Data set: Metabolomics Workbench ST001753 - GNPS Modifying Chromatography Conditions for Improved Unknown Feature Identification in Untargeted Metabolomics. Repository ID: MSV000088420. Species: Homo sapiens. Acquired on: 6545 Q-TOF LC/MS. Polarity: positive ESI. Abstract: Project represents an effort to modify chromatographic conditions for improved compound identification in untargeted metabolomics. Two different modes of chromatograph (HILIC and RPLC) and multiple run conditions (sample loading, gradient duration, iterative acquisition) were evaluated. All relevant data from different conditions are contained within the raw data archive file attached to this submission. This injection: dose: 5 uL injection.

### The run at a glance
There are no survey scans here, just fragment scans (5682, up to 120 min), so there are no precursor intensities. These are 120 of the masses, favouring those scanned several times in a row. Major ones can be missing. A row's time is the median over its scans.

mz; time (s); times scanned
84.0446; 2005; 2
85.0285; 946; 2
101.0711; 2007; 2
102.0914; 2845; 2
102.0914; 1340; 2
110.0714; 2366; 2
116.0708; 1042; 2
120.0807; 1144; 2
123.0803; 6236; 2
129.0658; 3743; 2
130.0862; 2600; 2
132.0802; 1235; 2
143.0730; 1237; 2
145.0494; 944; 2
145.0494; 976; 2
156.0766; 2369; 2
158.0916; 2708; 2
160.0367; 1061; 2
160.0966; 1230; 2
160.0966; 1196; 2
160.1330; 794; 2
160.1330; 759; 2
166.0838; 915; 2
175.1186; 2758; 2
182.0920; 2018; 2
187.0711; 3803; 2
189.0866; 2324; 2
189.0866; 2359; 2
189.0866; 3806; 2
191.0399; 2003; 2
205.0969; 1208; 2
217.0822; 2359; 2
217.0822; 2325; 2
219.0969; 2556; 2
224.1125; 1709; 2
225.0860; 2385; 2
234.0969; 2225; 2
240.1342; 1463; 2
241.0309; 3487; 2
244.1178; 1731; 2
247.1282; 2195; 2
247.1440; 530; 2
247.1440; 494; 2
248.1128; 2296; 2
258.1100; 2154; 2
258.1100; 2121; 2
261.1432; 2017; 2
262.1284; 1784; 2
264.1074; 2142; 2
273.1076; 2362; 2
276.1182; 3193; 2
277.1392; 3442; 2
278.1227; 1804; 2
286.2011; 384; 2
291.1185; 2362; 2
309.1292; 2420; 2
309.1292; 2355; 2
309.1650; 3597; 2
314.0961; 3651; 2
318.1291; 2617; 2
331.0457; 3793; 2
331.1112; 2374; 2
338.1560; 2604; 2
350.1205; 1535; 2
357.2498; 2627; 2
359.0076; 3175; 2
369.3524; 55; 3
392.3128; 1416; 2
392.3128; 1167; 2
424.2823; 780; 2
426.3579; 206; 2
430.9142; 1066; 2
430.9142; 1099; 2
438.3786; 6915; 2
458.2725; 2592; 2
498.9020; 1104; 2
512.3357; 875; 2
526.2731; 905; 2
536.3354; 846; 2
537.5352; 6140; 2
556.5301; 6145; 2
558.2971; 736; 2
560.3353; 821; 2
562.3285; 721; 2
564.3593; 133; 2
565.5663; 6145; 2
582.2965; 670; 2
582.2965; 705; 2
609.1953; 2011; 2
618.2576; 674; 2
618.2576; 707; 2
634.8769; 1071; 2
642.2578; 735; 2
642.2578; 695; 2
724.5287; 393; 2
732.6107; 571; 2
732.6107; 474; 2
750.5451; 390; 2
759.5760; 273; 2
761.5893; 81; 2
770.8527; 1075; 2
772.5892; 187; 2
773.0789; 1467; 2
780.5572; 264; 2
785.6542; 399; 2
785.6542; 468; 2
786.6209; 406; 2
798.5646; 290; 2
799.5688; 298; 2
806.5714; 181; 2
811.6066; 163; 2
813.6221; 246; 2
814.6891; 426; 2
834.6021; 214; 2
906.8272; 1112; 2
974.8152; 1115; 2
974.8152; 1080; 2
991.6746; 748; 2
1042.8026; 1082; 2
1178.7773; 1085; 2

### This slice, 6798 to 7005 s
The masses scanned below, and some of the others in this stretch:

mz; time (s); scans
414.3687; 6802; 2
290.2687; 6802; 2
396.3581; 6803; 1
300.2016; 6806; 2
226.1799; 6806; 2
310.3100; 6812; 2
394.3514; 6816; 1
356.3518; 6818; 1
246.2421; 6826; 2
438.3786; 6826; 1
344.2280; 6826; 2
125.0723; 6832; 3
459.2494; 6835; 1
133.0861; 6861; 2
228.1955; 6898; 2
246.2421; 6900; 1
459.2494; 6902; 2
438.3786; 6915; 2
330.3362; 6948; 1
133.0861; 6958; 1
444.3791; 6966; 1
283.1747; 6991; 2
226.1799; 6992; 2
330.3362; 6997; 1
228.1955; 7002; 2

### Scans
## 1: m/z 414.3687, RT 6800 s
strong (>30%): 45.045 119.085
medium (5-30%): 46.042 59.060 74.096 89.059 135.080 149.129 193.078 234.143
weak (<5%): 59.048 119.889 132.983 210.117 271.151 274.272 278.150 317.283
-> Candidate ion formulas, none certain: C23H48N3O3+ 0.27. By mass alone: 89.059 C4H9O2+, 74.096 C4H12N+, 59.060 C2H7N2+.

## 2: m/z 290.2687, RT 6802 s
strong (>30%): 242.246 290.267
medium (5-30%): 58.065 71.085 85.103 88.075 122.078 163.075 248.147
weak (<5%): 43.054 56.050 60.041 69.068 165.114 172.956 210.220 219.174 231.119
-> Best ion formula, uncertain: C16H36NO3+. Estimated probability 0.84.
Peak assignments: 290.267: C16H36NO3+ (precursor); 242.246: C15H32NO+ (CH4O2 lost); 88.075: C4H10NO+; 71.085: C5H11+; 58.065: C3H8N+; 56.050: C3H6N+; 43.054: C3H7+
Possible structures for C16H32O3 [M+NH4]+ (probability): 16-hydroxypalmitic acid, O=C(O)CCCCCCCCCCCCCCCO 0.07; hydroxyhexadecanoate, CCCCCCCCCCCCCCC(O)C(=O)O 0.05; something else 0.88

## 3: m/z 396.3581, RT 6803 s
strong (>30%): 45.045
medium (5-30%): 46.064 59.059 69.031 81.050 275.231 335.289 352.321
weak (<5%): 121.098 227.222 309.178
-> Candidate ion formulas, none certain: C23H46N3O2+ 0.26. By mass alone: 59.059 C2H7N2+, 46.064 C2H8N+.

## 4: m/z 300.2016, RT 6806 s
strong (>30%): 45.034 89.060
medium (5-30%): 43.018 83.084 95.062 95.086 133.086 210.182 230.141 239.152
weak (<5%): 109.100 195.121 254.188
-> Likely Hexaethylene glycol, OCCOCCOCCOCCOCCOCCO (C12H26O7, [M+NH4]+). Estimated probability 0.87.
Peak assignments: 133.086: C6H13O3+ from *CCOCCOCCO; 95.086: C7H11+; 89.060: C4H9O2+ from *CCOCCO; 83.084: C6H11+; 45.034: C2H5O+; 43.018: C2H3O+
Possible structures for C12H26O7 [M+NH4]+ (probability): Hexaethylene glycol, OCCOCCOCCOCCOCCOCCO 0.87; something else 0.13

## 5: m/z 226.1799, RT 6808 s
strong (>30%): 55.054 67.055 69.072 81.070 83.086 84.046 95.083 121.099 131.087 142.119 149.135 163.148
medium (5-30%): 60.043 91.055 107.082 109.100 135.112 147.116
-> Composition C13H24NO2+; not identified further. A better scan would help confirm this. Some main peaks are unassigned, so the spectrum may be mixed.

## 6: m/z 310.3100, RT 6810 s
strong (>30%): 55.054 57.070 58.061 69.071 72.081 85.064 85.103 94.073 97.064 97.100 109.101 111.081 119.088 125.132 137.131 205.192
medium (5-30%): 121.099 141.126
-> A weak lead: FA 20:1 amide, C20H39NO, [M+H]+. Estimated probability 0.58.
Peak assignments: 141.126: C9H17O+; 137.131: C10H17+; 125.132: C9H17+; 111.081: C7H11O+; 109.101: C8H13+; 97.100: C7H13+; 97.064: C6H9O+; 72.081: C4H10N+; 57.070: C4H9+; 55.054: C4H7+

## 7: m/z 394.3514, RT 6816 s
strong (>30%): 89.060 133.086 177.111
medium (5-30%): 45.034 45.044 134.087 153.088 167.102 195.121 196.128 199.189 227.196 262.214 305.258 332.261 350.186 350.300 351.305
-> C21H48NO5+; most likely C21H44O5 as [M+NH4]+. No structure assigned. Estimated probability 0.89. Likely class: Organooxygen compounds. A better scan would help confirm this.
Peak assignments: 45.034: C2H5O+
Possible structures for C21H44O5 [M+NH4]+ (probability): 2-[2-[2-(2-tridecoxyethoxy)ethoxy]ethoxy]ethanol, CCCCCCCCCCCCCOCCOCCOCCOCCO 0.14; CCCCCCCCCCCC(C)OCCOCCOCCOCCO (in silico) 0.03; something else 0.83

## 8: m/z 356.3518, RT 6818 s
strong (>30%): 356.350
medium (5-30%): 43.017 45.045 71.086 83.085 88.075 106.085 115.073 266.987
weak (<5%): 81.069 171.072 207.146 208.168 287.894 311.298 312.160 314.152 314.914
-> Best ion formula, uncertain: C22H46NO2+.

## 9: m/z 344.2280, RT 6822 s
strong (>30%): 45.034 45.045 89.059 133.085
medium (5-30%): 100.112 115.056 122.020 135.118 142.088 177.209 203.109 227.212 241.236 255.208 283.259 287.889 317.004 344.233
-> [M+NH4]+ of C14H30O8; best candidate, uncertain: heptaethylene glycol, OCCOCCOCCOCCOCCOCCOCCO. A better scan would help confirm this. Estimated probability 0.54.
Peak assignments: 89.059: C4H9O2+; 45.034: C2H5O+
Possible structures for C14H30O8 [M+NH4]+ (probability): heptaethylene glycol, OCCOCCOCCOCCOCCOCCOCCO 0.54; something else 0.46

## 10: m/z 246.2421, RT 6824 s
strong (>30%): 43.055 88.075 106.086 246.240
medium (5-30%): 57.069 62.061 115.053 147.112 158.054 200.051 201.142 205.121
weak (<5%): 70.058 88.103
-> Candidate ion formulas, none certain: C14H32NO2+ 0.37. By mass alone: 106.086 C4H12NO2+, 88.075 C4H10NO+, 62.061 C2H8NO+, 57.069 C4H9+, 43.055 C3H7+.

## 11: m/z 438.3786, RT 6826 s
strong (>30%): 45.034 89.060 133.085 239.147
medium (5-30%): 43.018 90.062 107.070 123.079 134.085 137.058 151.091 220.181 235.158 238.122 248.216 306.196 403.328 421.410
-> Best ion formula, uncertain: C23H52NO6+. Estimated probability 0.58.
Peak assignments: 220.181: C15H24O+•; 123.079: C8H11O+; 107.070: C4H11O3+; 45.034: C2H5O+; 43.018: C2H3O+
Possible structures for C23H48O6 [M+NH4]+ (probability): 2-[2-[2-[2-(2-tridecoxyethoxy)ethoxy]ethoxy]ethoxy]ethanol, CCCCCCCCCCCCCOCCOCCOCCOCCOCCO 0.39; something else 0.61

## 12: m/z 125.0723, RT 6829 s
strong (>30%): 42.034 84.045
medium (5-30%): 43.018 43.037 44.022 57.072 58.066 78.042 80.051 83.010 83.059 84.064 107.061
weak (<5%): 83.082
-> Losses from the precursor: H2O to 107.061. By mass alone: 84.045 C4H6NO+, 58.066 C3H8N+, 43.018 C2H3O+, 42.034 C2H4N+.

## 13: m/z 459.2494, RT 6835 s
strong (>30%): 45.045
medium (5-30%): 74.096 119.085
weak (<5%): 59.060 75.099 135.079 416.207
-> Candidate ion formulas, none certain: C25H35N2O6+ 0.40. By mass alone: 119.085 C9H11+, 74.096 C4H12N+.

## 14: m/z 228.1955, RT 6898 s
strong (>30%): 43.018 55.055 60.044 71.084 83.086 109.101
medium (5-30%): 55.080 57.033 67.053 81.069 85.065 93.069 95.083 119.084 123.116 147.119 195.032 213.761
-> C13H26NO2+; most likely C13H25NO2 as [M+H]+. No structure assigned. Estimated probability 0.76.
Peak assignments: 123.116: C9H15+; 109.101: C8H13+; 93.069: C7H9+; 85.065: C5H9O+; 83.086: C6H11+; 81.069: C6H9+; 60.044: C2H6NO+; 57.033: C3H5O+; 55.055: C4H7+; 43.018: C2H3O+
Possible structures for C13H25NO2 [M+H]+ (probability): N-(10-oxoundecyl)acetamide, CC(=O)CCCCCCCCCNC(C)=O 0.07; N-acetylundecanamide, CCCCCCCCCCC(=O)NC(C)=O 0.06; 12-oxotridecanamide, CC(=O)CCCCCCCCCCC(N)=O 0.03; something else 0.84

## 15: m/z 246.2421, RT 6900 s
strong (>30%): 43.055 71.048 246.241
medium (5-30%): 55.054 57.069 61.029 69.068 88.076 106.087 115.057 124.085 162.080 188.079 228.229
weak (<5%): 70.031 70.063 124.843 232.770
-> C14H32NO2+; most likely C14H31NO2 as [M+H]+. No structure assigned. Estimated probability 0.85.
Peak assignments: 246.241: C14H32NO2+ (precursor); 106.087: C4H12NO2+; 88.076: C4H10NO+; 71.048: C4H7O+; 61.029: C2H5O2+; 57.069: C4H9+; 55.054: C4H7+; 43.055: C3H7+
Possible structures (probability): Myristic acid, CCCCCCCCCCCCCC(=O)O as [M+NH4]+ 0.18; 2-[decyl(2-hydroxyethyl)amino]ethanol, CCCCCCCCCCN(CCO)CCO as [M+H]+ 0.11; something else 0.71

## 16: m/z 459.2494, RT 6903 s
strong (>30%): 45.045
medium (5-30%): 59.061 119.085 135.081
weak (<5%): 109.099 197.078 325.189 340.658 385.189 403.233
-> Candidate ion formulas, none certain: C25H35N2O6+ 0.33. By mass alone: 135.081 C9H11O+, 119.085 C9H11+, 59.061 C2H7N2+.

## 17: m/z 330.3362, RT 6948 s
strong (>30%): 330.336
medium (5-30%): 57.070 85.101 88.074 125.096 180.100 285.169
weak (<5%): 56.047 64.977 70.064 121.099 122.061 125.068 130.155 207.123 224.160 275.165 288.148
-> Best ion formula, uncertain: C20H44NO2+. A better scan would help confirm this.

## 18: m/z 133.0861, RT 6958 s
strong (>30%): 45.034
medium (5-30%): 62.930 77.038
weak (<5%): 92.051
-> C6H13O3+; most likely C6H12O3 as [M+H]+. No structure assigned. Estimated probability 0.78.
Peak assignments: 45.034: C2H5O+ (C4H8O2 lost)
Possible structures for C6H12O3 [M+H]+ (probability): 2-Hydroxy-4-methylpentanoic acid, CC(C)CC(O)C(=O)O 0.10; something else 0.90

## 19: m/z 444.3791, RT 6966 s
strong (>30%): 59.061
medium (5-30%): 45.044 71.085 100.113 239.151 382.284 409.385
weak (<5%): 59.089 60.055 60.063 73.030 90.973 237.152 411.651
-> Candidate ion formulas, none certain: C24H50N3O4+ 0.26. By mass alone: 100.113 C6H14N+, 71.085 C5H11+, 59.061 C2H7N2+.

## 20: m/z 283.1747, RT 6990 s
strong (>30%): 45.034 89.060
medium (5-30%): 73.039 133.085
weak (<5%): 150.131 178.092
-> Hexaethylene glycol, OCCOCCOCCOCCOCCOCCO or a close isomer (C12H26O7, [M+H]+). Estimated probability 0.95.
Peak assignments: 133.085: C6H13O3+; 89.060: C4H9O2+; 45.034: C2H5O+
Possible structures for C12H26O7 [M+H]+ (probability): Hexaethylene glycol, OCCOCCOCCOCCOCCOCCO 0.48; something else 0.52

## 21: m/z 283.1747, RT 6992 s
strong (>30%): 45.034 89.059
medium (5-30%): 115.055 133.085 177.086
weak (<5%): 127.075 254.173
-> Hexaethylene glycol, OCCOCCOCCOCCOCCOCCO or a close isomer (C12H26O7, [M+H]+). Estimated probability 0.95.
Peak assignments: 133.085: C6H13O3+; 115.055: C9H7+; 89.059: C4H9O2+; 45.034: C2H5O+
Possible structures for C12H26O7 [M+H]+ (probability): Hexaethylene glycol, OCCOCCOCCOCCOCCOCCO 0.48; something else 0.52

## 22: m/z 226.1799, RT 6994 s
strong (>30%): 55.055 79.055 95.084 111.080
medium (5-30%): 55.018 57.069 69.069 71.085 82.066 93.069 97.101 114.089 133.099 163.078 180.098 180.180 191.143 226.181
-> C13H24NO2+; most likely C13H23NO2 as [M+H]+. No structure assigned. Estimated probability 0.71.
Peak assignments: 226.181: C13H24NO2+ (precursor); 191.143: C13H19O+ (H2O + NH3 lost); 111.080: C7H11O+; 97.101: C7H13+; 93.069: C7H9+; 82.066: C5H8N+; 79.055: C6H7+; 71.085: C5H11+; 69.069: C5H9+; 57.069: C4H9+; 55.055: C4H7+; 55.018: C3H3O+

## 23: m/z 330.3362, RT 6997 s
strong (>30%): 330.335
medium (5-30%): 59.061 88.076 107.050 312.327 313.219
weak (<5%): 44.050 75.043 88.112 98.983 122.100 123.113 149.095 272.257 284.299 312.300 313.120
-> Composition C20H44NO2+; not identified further. Estimated probability 0.92.
Peak assignments: 330.335: C20H44NO2+ (precursor); 312.327: C20H42NO+ (H2O lost); 272.257: C16H34NO2+ (C4H10 lost); 88.112: C5H14N+; 88.076: C4H10NO+; 75.043: C3H7O2+; 44.050: C2H6N+
Possible structures (probability): eicosanoate, CCCCCCCCCCCCCCCCCCCC(=O)O as [M+NH4]+ 0.10; N,N-dimethyl-Safingol, CCCCCCCCCCCCCCCC(O)C(CO)N(C)C as [M+H]+ 0.08; something else 0.82

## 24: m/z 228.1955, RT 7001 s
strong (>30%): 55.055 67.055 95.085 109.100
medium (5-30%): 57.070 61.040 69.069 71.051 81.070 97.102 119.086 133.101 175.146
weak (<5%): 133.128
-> Composition C13H26NO2+; not identified further. Estimated probability 1.00.
Peak assignments: 133.101: C10H13+; 119.086: C9H11+; 109.100: C8H13+; 97.102: C7H13+; 95.085: C7H11+; 81.070: C6H9+; 69.069: C5H9+; 67.055: C5H7+; 57.070: C4H9+; 55.055: C4H7+

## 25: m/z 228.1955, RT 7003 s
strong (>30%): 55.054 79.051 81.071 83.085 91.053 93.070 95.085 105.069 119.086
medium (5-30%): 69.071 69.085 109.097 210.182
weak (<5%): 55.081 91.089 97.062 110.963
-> Composition C13H26NO2+; not identified further. Estimated probability 0.98.
Peak assignments: 119.086: C9H11+; 105.069: C8H9+; 95.085: C7H11+; 93.070: C7H9+; 83.085: C6H11+; 81.071: C6H9+; 55.054: C4H7+

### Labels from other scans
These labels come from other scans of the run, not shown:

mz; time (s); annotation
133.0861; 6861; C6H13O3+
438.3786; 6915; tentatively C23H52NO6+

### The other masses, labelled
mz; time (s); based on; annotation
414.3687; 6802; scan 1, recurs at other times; no label (perhaps background, or a peak's tail)
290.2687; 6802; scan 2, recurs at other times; tentatively C16H36NO3+ (perhaps background, or a peak's tail)
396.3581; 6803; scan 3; no label
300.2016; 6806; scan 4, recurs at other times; likely Hexaethylene glycol, C12H26O7 [M+NH4]+, usually a lab contaminant (perhaps background, or a peak's tail)
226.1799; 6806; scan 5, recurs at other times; probably C13H24NO2+ (the spectrum may be mixed) (perhaps background, or a peak's tail)
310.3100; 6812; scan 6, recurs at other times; tentatively FA 20:1 amide, C20H39NO [M+H]+, usually a lab contaminant (perhaps background, or a peak's tail)
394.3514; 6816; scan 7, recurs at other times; probably C21H44O5 [M+NH4]+ (perhaps background, or a peak's tail)
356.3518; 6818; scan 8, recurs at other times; tentatively C22H46NO2+ (perhaps background, or a peak's tail)
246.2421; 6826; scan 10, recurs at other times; no label (perhaps background, or a peak's tail)
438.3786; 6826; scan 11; tentatively C23H52NO6+
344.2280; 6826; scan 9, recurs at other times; tentatively heptaethylene glycol, C14H30O8 [M+NH4]+, usually a lab contaminant (perhaps background, or a peak's tail)
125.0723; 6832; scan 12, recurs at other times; no label (perhaps background, or a peak's tail)
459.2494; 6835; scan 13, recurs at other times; no label (perhaps background, or a peak's tail)
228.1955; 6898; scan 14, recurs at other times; probably C13H25NO2 [M+H]+ (perhaps background, or a peak's tail)
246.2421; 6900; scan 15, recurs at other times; probably C14H31NO2 [M+H]+ (perhaps background, or a peak's tail)
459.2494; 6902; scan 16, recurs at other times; no label (perhaps background, or a peak's tail)
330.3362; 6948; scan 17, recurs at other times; tentatively C20H44NO2+ (perhaps background, or a peak's tail)
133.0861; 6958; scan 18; probably C6H12O3 [M+H]+
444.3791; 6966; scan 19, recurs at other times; no label (perhaps background, or a peak's tail)
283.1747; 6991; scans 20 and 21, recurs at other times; Hexaethylene glycol or an isomer, C12H26O7 [M+H]+, usually a lab contaminant (perhaps background, or a peak's tail)
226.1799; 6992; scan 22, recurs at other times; probably C13H23NO2 [M+H]+ (perhaps background, or a peak's tail)
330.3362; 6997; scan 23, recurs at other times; C20H44NO2+ (perhaps background, or a peak's tail)
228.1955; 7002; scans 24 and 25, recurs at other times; C13H26NO2+ (perhaps background, or a peak's tail)